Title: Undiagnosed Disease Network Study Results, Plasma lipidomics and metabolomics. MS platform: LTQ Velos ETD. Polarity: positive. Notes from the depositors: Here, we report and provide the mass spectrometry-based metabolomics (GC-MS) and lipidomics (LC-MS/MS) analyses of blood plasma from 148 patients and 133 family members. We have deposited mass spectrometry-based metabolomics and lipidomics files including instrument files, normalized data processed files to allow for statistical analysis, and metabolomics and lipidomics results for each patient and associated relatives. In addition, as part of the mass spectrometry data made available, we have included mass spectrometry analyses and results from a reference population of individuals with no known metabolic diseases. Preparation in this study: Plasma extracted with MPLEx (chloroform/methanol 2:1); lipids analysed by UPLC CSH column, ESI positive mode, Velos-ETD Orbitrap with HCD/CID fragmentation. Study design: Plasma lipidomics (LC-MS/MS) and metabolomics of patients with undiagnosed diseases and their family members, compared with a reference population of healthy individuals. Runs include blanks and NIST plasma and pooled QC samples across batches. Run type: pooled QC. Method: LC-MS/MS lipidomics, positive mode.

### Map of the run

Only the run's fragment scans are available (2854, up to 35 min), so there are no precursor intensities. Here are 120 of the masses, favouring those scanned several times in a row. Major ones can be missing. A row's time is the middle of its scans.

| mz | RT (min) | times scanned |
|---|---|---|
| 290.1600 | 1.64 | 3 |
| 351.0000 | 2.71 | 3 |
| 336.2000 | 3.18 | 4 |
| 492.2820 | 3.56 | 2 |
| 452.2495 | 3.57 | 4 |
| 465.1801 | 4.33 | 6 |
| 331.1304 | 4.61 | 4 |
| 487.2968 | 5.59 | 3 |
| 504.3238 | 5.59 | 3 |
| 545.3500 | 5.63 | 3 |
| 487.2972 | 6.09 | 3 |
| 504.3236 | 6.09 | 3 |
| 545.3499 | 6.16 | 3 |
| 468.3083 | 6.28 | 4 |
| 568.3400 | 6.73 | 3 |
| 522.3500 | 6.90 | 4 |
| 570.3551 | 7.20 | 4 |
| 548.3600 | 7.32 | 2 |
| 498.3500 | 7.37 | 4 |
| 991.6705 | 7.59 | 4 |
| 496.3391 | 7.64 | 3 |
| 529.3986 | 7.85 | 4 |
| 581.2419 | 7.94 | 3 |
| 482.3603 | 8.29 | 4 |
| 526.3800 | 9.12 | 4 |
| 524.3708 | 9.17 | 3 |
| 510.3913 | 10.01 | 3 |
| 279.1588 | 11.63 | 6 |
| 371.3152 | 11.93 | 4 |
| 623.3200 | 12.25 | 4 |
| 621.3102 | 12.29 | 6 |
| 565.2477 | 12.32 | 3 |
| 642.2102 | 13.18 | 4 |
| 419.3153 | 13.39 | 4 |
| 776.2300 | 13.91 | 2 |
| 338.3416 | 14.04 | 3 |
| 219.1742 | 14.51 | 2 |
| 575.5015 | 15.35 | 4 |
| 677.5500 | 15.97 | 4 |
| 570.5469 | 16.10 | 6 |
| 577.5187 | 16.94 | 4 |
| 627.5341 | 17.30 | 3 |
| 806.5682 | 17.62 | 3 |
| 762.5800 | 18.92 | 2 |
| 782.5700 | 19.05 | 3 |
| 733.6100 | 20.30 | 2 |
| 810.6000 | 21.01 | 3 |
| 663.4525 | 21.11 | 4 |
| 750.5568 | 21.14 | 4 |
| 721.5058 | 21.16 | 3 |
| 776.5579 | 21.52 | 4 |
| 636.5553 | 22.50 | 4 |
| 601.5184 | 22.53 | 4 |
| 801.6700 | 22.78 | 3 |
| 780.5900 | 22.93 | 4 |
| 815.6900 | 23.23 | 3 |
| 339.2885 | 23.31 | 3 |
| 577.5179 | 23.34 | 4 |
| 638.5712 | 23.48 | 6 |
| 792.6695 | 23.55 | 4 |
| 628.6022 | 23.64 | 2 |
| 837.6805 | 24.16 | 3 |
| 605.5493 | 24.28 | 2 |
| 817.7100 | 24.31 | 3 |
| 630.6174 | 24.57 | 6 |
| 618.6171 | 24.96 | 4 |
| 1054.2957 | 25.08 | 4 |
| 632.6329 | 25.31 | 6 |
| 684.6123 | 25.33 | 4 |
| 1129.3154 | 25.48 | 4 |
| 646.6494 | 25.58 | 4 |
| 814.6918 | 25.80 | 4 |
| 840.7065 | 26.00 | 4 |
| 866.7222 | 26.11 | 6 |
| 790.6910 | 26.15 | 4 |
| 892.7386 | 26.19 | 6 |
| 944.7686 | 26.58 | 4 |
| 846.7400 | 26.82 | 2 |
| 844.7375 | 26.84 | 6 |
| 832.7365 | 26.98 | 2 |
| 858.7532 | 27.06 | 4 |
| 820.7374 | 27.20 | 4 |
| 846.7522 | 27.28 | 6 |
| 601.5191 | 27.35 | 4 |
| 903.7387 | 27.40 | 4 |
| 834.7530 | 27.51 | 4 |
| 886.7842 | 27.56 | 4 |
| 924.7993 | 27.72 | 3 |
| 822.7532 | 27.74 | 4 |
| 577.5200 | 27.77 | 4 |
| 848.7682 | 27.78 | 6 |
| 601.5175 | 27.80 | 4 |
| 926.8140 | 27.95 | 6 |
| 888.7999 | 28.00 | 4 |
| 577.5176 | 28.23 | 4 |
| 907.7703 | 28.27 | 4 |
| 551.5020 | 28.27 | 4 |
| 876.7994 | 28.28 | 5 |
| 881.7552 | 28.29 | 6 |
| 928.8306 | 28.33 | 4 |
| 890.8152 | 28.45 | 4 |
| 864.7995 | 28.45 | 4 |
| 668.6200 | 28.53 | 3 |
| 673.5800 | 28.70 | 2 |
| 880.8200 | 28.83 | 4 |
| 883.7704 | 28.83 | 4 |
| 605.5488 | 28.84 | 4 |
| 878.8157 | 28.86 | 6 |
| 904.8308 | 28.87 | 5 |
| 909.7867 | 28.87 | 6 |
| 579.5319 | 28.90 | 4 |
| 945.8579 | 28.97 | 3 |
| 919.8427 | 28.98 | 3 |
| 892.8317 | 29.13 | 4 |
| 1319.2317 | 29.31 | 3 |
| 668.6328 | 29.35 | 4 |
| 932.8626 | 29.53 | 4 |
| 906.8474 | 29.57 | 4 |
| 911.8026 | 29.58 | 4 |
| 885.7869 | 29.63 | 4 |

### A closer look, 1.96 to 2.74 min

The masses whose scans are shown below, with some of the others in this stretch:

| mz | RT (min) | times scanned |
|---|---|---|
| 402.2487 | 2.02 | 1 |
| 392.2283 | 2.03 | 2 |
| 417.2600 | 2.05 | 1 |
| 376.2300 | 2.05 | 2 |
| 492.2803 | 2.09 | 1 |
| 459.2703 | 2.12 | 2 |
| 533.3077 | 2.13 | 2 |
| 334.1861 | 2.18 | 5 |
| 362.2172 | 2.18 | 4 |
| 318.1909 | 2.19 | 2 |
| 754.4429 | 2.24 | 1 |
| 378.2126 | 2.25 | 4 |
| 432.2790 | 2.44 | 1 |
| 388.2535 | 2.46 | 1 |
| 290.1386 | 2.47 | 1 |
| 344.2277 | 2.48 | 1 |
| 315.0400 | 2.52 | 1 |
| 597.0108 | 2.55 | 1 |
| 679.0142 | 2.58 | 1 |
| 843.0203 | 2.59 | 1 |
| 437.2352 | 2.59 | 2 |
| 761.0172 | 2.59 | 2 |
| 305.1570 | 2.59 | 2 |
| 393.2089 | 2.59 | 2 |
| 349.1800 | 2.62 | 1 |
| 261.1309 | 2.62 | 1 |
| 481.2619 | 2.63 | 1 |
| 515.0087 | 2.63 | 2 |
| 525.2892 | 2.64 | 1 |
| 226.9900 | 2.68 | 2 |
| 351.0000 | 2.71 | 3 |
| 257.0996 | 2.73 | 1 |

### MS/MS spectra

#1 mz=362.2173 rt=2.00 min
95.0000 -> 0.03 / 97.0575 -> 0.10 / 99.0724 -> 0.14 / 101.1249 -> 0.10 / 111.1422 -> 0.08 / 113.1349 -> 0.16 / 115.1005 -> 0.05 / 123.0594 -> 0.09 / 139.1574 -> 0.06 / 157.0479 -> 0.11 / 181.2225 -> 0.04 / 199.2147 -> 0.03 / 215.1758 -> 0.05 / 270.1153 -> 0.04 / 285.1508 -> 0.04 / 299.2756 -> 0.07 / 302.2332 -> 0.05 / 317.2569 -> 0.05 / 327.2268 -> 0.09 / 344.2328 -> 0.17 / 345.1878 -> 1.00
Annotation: Ion formula C17H32NO7+; adduct and structure open. A better scan would help confirm this.

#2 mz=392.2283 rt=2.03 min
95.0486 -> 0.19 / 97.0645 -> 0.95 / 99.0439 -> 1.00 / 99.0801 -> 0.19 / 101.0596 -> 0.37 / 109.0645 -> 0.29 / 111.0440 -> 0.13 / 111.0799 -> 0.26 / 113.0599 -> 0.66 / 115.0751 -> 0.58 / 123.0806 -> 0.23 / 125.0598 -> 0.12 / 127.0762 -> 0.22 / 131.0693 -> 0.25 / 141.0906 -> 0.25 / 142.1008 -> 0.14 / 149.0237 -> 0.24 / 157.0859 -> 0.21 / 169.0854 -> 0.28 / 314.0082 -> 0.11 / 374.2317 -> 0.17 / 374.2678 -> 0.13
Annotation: Ion formula probably C18H34NO8+.
Peak formulas, by exact mass:
  95.0486 C6H7O+
  97.0645 C6H9O+
  99.0439 C5H7O2+
  99.0801 C6H11O+
  101.0596 C5H9O2+
  109.0645 C7H9O+
  111.0440 C6H7O2+
  111.0799 C7H11O+
  113.0599 C6H9O2+
  115.0751 C6H11O2+
  123.0806 C8H11O+
  125.0598 C7H9O2+
  127.0762 C7H11O2+
  131.0693 C6H11O3+
  141.0906 C8H13O2+
  149.0237 C8H5O3+
  157.0859 C8H13O3+
  169.0854 C9H13O3+

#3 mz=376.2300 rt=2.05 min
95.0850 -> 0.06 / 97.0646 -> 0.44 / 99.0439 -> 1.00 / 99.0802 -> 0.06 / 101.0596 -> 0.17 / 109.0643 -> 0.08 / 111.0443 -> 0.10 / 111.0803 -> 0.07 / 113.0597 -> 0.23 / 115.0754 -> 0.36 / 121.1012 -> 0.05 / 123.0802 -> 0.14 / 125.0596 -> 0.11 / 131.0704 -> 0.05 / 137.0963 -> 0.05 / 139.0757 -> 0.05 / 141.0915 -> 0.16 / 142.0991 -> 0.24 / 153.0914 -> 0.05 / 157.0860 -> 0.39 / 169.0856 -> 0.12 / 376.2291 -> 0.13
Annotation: Ranked ion formulas (unconfirmed): C16H35NNaO7+, score 0.80. Top candidate: [M+Na]+ of C16H35NO7. If C16H35NNaO7+: assigned product ions: 169.0856 C9H13O3+, 157.0860 C8H13O3+, 153.0914 C9H13O2+, 141.0915 C8H13O2+, 139.0757 C8H11O2+, 137.0963 C9H13O+, 131.0704 C6H11O3+, 125.0596 C7H9O2+, 123.0802 C8H11O+, 121.1012 C9H13+, 115.0754 C6H11O2+, 113.0597 C6H9O2+, 111.0803 C7H11O+, 111.0443 C6H7O2+, 109.0643 C7H9O+, 101.0596 C5H9O2+, 99.0802 C6H11O+, 99.0439 C5H7O2+, 97.0646 C6H9O+, 95.0850 C7H11+.

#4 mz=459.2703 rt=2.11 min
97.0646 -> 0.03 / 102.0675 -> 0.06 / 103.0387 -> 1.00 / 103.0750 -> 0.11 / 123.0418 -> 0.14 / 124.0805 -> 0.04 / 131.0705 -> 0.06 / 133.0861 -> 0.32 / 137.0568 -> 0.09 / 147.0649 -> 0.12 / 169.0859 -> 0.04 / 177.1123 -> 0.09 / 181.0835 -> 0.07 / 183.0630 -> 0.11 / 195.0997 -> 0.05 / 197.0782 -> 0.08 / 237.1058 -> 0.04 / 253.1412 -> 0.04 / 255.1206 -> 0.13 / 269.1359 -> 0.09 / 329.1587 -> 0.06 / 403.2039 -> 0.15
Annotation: Low-mass fragments fit 133.0861 C6H13O3+, 131.0705 C6H11O3+, 103.0750 C5H11O2+, 103.0387 C4H7O3+. Ranked ion formulas (unconfirmed): C25H40NaO6+, score 0.10.

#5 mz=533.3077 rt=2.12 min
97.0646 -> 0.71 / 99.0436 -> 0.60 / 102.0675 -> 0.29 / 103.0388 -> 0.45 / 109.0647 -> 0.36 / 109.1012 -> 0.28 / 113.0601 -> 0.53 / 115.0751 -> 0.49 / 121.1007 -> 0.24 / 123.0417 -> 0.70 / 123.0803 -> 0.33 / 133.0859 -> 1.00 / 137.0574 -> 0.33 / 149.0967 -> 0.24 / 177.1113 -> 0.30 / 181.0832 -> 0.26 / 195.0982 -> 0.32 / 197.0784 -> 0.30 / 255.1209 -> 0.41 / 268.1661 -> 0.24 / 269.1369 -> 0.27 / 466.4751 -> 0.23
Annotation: Ion formula probably C30H45O8+. A better scan would help confirm this.
Peak formulas, by exact mass:
  97.0646 C6H9O+
  99.0436 C5H7O2+
  103.0388 C4H7O3+
  109.0647 C7H9O+
  109.1012 C8H13+
  113.0601 C6H9O2+
  115.0751 C6H11O2+
  121.1007 C9H13+
  123.0803 C8H11O+
  149.0967 C10H13O+
  268.1661 C15H24O4+•

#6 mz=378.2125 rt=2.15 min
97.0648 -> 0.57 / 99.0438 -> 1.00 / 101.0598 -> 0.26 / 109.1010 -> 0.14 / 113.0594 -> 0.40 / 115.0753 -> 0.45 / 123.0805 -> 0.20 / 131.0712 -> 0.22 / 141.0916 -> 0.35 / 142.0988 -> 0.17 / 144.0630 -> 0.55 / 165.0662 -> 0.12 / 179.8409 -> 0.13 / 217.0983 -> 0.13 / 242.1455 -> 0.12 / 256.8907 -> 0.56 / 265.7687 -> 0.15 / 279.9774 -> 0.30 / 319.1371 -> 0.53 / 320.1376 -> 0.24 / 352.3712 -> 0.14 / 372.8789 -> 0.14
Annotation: Low-mass fragments fit 141.0916 C8H13O2+, 123.0805 C8H11O+, 115.0753 C6H11O2+, 113.0594 C6H9O2+, 109.1010 C8H13+, 101.0598 C5H9O2+, 99.0438 C5H7O2+, 97.0648 C6H9O+.

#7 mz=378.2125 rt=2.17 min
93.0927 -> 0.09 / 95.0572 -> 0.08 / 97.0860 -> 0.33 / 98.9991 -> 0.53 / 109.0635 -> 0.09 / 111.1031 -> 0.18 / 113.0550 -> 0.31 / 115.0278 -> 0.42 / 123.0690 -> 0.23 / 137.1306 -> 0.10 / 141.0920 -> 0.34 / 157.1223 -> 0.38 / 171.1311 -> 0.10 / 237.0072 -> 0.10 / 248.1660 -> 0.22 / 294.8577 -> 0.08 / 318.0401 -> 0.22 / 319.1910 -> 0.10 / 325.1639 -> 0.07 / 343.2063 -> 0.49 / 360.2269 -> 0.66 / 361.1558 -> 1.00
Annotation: Low-mass fragments fit 157.1223 C9H17O2+.

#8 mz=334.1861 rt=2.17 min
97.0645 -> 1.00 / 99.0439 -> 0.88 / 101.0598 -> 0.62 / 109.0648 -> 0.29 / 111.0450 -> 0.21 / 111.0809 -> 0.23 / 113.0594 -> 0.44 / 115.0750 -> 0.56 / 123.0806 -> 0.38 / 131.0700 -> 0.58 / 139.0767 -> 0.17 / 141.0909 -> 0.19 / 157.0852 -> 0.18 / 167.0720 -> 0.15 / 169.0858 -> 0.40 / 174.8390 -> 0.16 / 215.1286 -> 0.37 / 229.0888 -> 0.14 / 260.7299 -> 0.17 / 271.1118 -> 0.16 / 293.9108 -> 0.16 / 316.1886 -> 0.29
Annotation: C15H28NO7+; most likely C15H24O7 as [M+NH4]+. No structure assigned. A better scan would help confirm this.
Peak formulas, by exact mass:
  97.0645 C6H9O+
  99.0439 C5H7O2+
  101.0598 C5H9O2+
  109.0648 C7H9O+
  111.0450 C6H7O2+
  111.0809 C7H11O+
  113.0594 C6H9O2+
  115.0750 C6H11O2+
  123.0806 C8H11O+
  131.0700 C6H11O3+
  141.0909 C8H13O2+
  157.0852 C8H13O3+
  167.0720 C12H9N+•
  169.0858 C9H13O3+
  215.1286 C11H19O4+

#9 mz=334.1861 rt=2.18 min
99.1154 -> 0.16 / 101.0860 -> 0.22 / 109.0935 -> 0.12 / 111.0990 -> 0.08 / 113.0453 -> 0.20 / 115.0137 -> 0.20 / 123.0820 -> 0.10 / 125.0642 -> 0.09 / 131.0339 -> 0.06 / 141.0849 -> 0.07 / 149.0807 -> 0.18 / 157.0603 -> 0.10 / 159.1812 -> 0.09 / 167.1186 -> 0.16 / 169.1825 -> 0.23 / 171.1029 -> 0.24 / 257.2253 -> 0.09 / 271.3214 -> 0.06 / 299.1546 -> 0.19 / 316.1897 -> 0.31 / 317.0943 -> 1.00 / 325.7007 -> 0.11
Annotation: Ion formula C15H28NO7+; adduct and structure open. A better scan would help confirm this. Much of the strong signal is not assigned to this ion.

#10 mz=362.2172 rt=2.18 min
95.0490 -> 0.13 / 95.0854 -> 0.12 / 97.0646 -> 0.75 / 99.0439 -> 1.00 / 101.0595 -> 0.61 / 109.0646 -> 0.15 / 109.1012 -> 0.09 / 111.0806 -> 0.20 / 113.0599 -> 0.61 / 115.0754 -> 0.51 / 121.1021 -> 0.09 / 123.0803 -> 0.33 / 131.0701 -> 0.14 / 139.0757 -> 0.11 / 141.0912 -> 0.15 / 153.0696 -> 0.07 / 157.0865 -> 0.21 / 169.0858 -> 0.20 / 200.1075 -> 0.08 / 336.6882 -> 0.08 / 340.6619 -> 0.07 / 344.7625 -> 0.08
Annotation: C17H32NO7+; most likely C17H28O7 as [M+NH4]+. No structure assigned.
Peak formulas, by exact mass:
  95.0490 C6H7O+
  95.0854 C7H11+
  97.0646 C6H9O+
  99.0439 C5H7O2+
  101.0595 C5H9O2+
  109.0646 C7H9O+
  109.1012 C8H13+
  111.0806 C7H11O+
  113.0599 C6H9O2+
  115.0754 C6H11O2+
  121.1021 C9H13+
  123.0803 C8H11O+
  131.0701 C6H11O3+
  139.0757 C8H11O2+
  141.0912 C8H13O2+
  153.0696 C12H9+
  157.0865 C8H13O3+
  169.0858 C9H13O3+

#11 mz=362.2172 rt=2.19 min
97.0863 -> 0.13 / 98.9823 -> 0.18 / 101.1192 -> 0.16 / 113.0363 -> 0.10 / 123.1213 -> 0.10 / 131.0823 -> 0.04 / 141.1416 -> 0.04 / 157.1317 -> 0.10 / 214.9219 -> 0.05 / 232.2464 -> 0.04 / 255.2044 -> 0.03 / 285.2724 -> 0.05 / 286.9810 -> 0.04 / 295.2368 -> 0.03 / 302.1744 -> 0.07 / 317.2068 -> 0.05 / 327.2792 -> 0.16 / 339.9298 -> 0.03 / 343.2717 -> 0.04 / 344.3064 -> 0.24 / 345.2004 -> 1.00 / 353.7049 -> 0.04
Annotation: Ion formula C17H32NO7+; adduct and structure open. A better scan would help confirm this. Much of the strong signal is not assigned to this ion.

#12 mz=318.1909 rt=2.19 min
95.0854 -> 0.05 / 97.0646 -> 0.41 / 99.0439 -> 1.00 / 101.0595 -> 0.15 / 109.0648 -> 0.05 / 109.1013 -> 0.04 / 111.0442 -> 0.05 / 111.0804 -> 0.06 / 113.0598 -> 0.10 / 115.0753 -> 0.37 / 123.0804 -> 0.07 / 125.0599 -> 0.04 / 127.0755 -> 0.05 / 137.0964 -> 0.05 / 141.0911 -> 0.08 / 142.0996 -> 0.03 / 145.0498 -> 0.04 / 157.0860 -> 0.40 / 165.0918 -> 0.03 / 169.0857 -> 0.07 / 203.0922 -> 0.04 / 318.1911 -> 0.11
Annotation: C15H28NO6+; most likely C15H24O6 as [M+NH4]+. No structure assigned.
Structure candidates for C15H24O6 [M+NH4]+, most likely first:
  CC=COC1C(C2COC(C)(C)O2)OC2OC(C)(C)OC21 (0.11)
  something else (0.89)
Peak formulas, by exact mass:
  95.0854 C7H11+
  97.0646 C6H9O+
  99.0439 C5H7O2+
  101.0595 C5H9O2+
  109.0648 C7H9O+
  111.0442 C6H7O2+
  111.0804 C7H11O+
  113.0598 C6H9O2+
  115.0753 C6H11O2+
  123.0804 C8H11O+
  127.0755 C7H11O2+
  137.0964 C9H13O+
  141.0911 C8H13O2+
  145.0498 C6H9O4+
  157.0860 C8H13O3+
  169.0857 C9H13O3+
  318.1911 C15H28NO6+ precursor

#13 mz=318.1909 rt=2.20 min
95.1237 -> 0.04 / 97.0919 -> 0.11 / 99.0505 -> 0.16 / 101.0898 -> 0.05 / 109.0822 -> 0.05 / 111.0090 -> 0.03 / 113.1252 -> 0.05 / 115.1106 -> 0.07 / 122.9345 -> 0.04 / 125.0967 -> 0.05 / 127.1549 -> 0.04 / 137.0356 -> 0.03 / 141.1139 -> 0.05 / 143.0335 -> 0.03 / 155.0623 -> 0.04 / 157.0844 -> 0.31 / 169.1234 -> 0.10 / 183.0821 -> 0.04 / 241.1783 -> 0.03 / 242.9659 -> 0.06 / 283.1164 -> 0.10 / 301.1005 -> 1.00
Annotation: Ion formula C15H28NO6+; adduct and structure open. A better scan would help confirm this. Much of the strong signal is not assigned to this ion.

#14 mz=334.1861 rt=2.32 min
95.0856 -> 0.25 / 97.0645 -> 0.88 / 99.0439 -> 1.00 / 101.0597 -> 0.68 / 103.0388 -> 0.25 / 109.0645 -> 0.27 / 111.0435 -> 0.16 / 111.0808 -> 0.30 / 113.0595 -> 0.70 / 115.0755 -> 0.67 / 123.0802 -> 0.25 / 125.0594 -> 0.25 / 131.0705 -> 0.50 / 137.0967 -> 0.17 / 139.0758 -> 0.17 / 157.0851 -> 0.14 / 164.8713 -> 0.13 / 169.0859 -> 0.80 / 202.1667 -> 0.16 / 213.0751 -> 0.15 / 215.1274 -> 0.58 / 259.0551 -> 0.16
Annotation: C15H28NO7+; most likely C15H24O7 as [M+NH4]+. No structure assigned. A better scan would help confirm this.
Peak formulas, by exact mass:
  95.0856 C7H11+
  97.0645 C6H9O+
  99.0439 C5H7O2+
  101.0597 C5H9O2+
  103.0388 C4H7O3+
  109.0645 C7H9O+
  111.0435 C6H7O2+
  111.0808 C7H11O+
  113.0595 C6H9O2+
  115.0755 C6H11O2+
  123.0802 C8H11O+
  125.0594 C7H9O2+
  131.0705 C6H11O3+
  137.0967 C9H13O+
  139.0758 C8H11O2+
  157.0851 C8H13O3+
  169.0859 C9H13O3+
  215.1274 C11H19O4+

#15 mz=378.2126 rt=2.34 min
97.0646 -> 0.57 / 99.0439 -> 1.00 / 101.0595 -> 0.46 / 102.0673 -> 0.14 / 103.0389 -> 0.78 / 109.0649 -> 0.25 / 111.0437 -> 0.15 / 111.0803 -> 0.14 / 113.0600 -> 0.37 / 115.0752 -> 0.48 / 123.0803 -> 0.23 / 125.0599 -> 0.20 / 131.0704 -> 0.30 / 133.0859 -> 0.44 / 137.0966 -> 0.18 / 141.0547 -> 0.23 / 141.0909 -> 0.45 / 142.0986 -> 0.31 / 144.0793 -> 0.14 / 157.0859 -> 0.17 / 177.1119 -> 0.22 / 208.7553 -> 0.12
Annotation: Ranked ion formulas (unconfirmed): C17H32NO8+, score 0.64. Top candidate: [M+NH4]+ of C17H28O8. If C17H32NO8+: fragment formulas: 177.1119 C8H17O4+, 157.0859 C8H13O3+, 141.0909 C8H13O2+, 141.0547 C7H9O3+, 137.0966 C9H13O+, 133.0859 C6H13O3+, 131.0704 C6H11O3+, 125.0599 C7H9O2+, 123.0803 C8H11O+, 115.0752 C6H11O2+, 113.0600 C6H9O2+, 111.0803 C7H11O+, 111.0437 C6H7O2+, 109.0649 C7H9O+, 103.0389 C4H7O3+, 101.0595 C5H9O2+, 99.0439 C5H7O2+, 97.0646 C6H9O+.

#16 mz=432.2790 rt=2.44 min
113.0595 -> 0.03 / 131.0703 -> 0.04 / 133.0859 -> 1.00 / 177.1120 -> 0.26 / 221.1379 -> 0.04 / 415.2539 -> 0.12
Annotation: [M+NH4]+ of C18H38O10: Nonaethylene glycol, OCCOCCOCCOCCOCCOCCOCCOCCOCCO. Likely class: Organooxygen compounds.
Structure candidates for C18H38O10 [M+NH4]+, most likely first:
  Nonaethylene glycol, OCCOCCOCCOCCOCCOCCOCCOCCOCCO (0.92)
  something else (0.08)
Peak formulas, by exact mass:
  133.0859 C6H13O3+
  177.1120 C8H17O4+
  221.1379 C10H21O5+
  415.2539 C18H39O10+ (NH3 lost)

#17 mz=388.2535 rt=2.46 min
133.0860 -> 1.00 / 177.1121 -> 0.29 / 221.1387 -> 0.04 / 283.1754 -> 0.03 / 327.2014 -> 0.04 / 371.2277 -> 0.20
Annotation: [M+NH4]+ of C16H34O9: Octaethylene glycol, OCCOCCOCCOCCOCCOCCOCCOCCO.
Structure candidates for C16H34O9 [M+NH4]+, most likely first:
  Octaethylene glycol, OCCOCCOCCOCCOCCOCCOCCOCCO (0.92)
  something else (0.08)
Peak formulas, by exact mass:
  133.0860 C6H13O3+
  177.1121 C8H17O4+
  327.2014 C14H31O8+ (C2H7NO lost)
  371.2277 C16H35O9+ (NH3 lost)

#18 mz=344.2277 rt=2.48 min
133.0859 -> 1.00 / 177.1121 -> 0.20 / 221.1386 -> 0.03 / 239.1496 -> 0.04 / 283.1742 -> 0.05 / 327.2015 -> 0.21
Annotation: [M+NH4]+ of C14H30O8: heptaethylene glycol, OCCOCCOCCOCCOCCOCCOCCO.
Structure candidates for C14H30O8 [M+NH4]+, most likely first:
  heptaethylene glycol, OCCOCCOCCOCCOCCOCCOCCO (0.99)
  something else (0.01)
Peak formulas, by exact mass:
  133.0859 C6H13O3+
  177.1121 C8H17O4+
  283.1742 C12H27O7+ (C2H7NO lost)
  327.2015 C14H31O8+ (NH3 lost)

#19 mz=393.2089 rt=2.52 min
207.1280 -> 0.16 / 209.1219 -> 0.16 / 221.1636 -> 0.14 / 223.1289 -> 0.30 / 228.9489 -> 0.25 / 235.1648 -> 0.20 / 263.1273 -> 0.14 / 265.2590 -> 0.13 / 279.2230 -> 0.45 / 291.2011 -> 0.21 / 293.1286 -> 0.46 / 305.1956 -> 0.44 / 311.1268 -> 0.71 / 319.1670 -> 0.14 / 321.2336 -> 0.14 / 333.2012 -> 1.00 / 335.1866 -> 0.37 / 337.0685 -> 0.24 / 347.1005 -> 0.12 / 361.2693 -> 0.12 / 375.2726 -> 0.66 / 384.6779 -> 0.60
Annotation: Ion formula C16H34NaO9+; adduct and structure open. This ion alone may not settle the call. Much of the strong signal is not assigned to this ion.

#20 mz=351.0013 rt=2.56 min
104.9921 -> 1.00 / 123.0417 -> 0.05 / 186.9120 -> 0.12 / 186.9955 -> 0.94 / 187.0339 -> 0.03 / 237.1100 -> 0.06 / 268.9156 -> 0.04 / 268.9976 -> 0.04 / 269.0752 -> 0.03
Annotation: Reads as salt cluster ion (C8H12O8Na5+).

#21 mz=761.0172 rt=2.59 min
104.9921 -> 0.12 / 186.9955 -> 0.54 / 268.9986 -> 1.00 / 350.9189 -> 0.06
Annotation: Reads as salt cluster ion (C18H27O18Na10+).

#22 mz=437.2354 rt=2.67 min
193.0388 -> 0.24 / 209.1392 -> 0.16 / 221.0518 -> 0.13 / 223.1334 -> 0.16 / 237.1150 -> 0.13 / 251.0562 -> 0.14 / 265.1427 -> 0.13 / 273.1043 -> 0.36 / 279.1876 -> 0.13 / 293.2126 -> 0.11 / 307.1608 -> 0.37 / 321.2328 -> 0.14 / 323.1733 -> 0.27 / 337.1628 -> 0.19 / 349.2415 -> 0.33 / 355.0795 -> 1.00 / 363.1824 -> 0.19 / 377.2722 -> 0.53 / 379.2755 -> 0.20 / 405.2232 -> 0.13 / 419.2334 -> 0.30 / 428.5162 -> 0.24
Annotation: Ion formula probably C18H38NaO10+. This ion alone may not settle the call. Much of the strong signal is not assigned to this ion.

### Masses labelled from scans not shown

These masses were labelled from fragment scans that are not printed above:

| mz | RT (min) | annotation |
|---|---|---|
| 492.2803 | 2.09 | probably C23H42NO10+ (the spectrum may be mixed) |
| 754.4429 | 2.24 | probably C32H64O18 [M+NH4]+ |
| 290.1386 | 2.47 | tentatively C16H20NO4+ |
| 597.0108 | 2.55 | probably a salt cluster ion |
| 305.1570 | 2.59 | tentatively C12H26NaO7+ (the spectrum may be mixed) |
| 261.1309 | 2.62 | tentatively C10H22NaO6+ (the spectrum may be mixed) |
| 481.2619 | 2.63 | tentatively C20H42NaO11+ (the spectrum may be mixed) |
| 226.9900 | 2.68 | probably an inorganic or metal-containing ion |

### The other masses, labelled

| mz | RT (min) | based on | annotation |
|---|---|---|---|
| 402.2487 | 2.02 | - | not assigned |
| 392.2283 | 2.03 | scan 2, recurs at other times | tentatively C18H34NO8+ (perhaps background, or a peak's tail) |
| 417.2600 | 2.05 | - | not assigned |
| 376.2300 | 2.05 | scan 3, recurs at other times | not assigned (perhaps background, or a peak's tail) |
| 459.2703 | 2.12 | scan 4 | not assigned |
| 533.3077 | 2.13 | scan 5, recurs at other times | tentatively C30H45O8+ (perhaps background, or a peak's tail) |
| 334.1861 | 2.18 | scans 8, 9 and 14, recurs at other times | probably C15H24O7 [M+NH4]+ (perhaps background, or a peak's tail) |
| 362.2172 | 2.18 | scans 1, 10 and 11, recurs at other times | probably C17H28O7 [M+NH4]+ (perhaps background, or a peak's tail) |
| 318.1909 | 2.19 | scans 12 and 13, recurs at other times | probably C15H24O6 [M+NH4]+ (perhaps background, or a peak's tail) |
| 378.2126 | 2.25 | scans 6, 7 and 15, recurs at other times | not assigned (perhaps background, or a peak's tail) |
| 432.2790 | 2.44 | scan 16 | Nonaethylene glycol, C18H38O10 [M+NH4]+, usually a lab contaminant |
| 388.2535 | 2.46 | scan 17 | Octaethylene glycol, C16H34O9 [M+NH4]+, usually a lab contaminant |
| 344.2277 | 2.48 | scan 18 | heptaethylene glycol, C14H30O8 [M+NH4]+, usually a lab contaminant |
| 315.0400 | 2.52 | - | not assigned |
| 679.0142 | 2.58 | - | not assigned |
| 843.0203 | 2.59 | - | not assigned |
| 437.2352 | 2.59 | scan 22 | tentatively C18H38NaO10+ (the spectrum may be mixed) |
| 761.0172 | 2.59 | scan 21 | probably a salt cluster ion |
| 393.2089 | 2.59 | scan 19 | probably C16H34NaO9+ (the spectrum may be mixed) |
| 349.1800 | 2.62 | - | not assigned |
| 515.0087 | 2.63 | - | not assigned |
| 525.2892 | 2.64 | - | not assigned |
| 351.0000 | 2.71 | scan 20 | probably a salt cluster ion |
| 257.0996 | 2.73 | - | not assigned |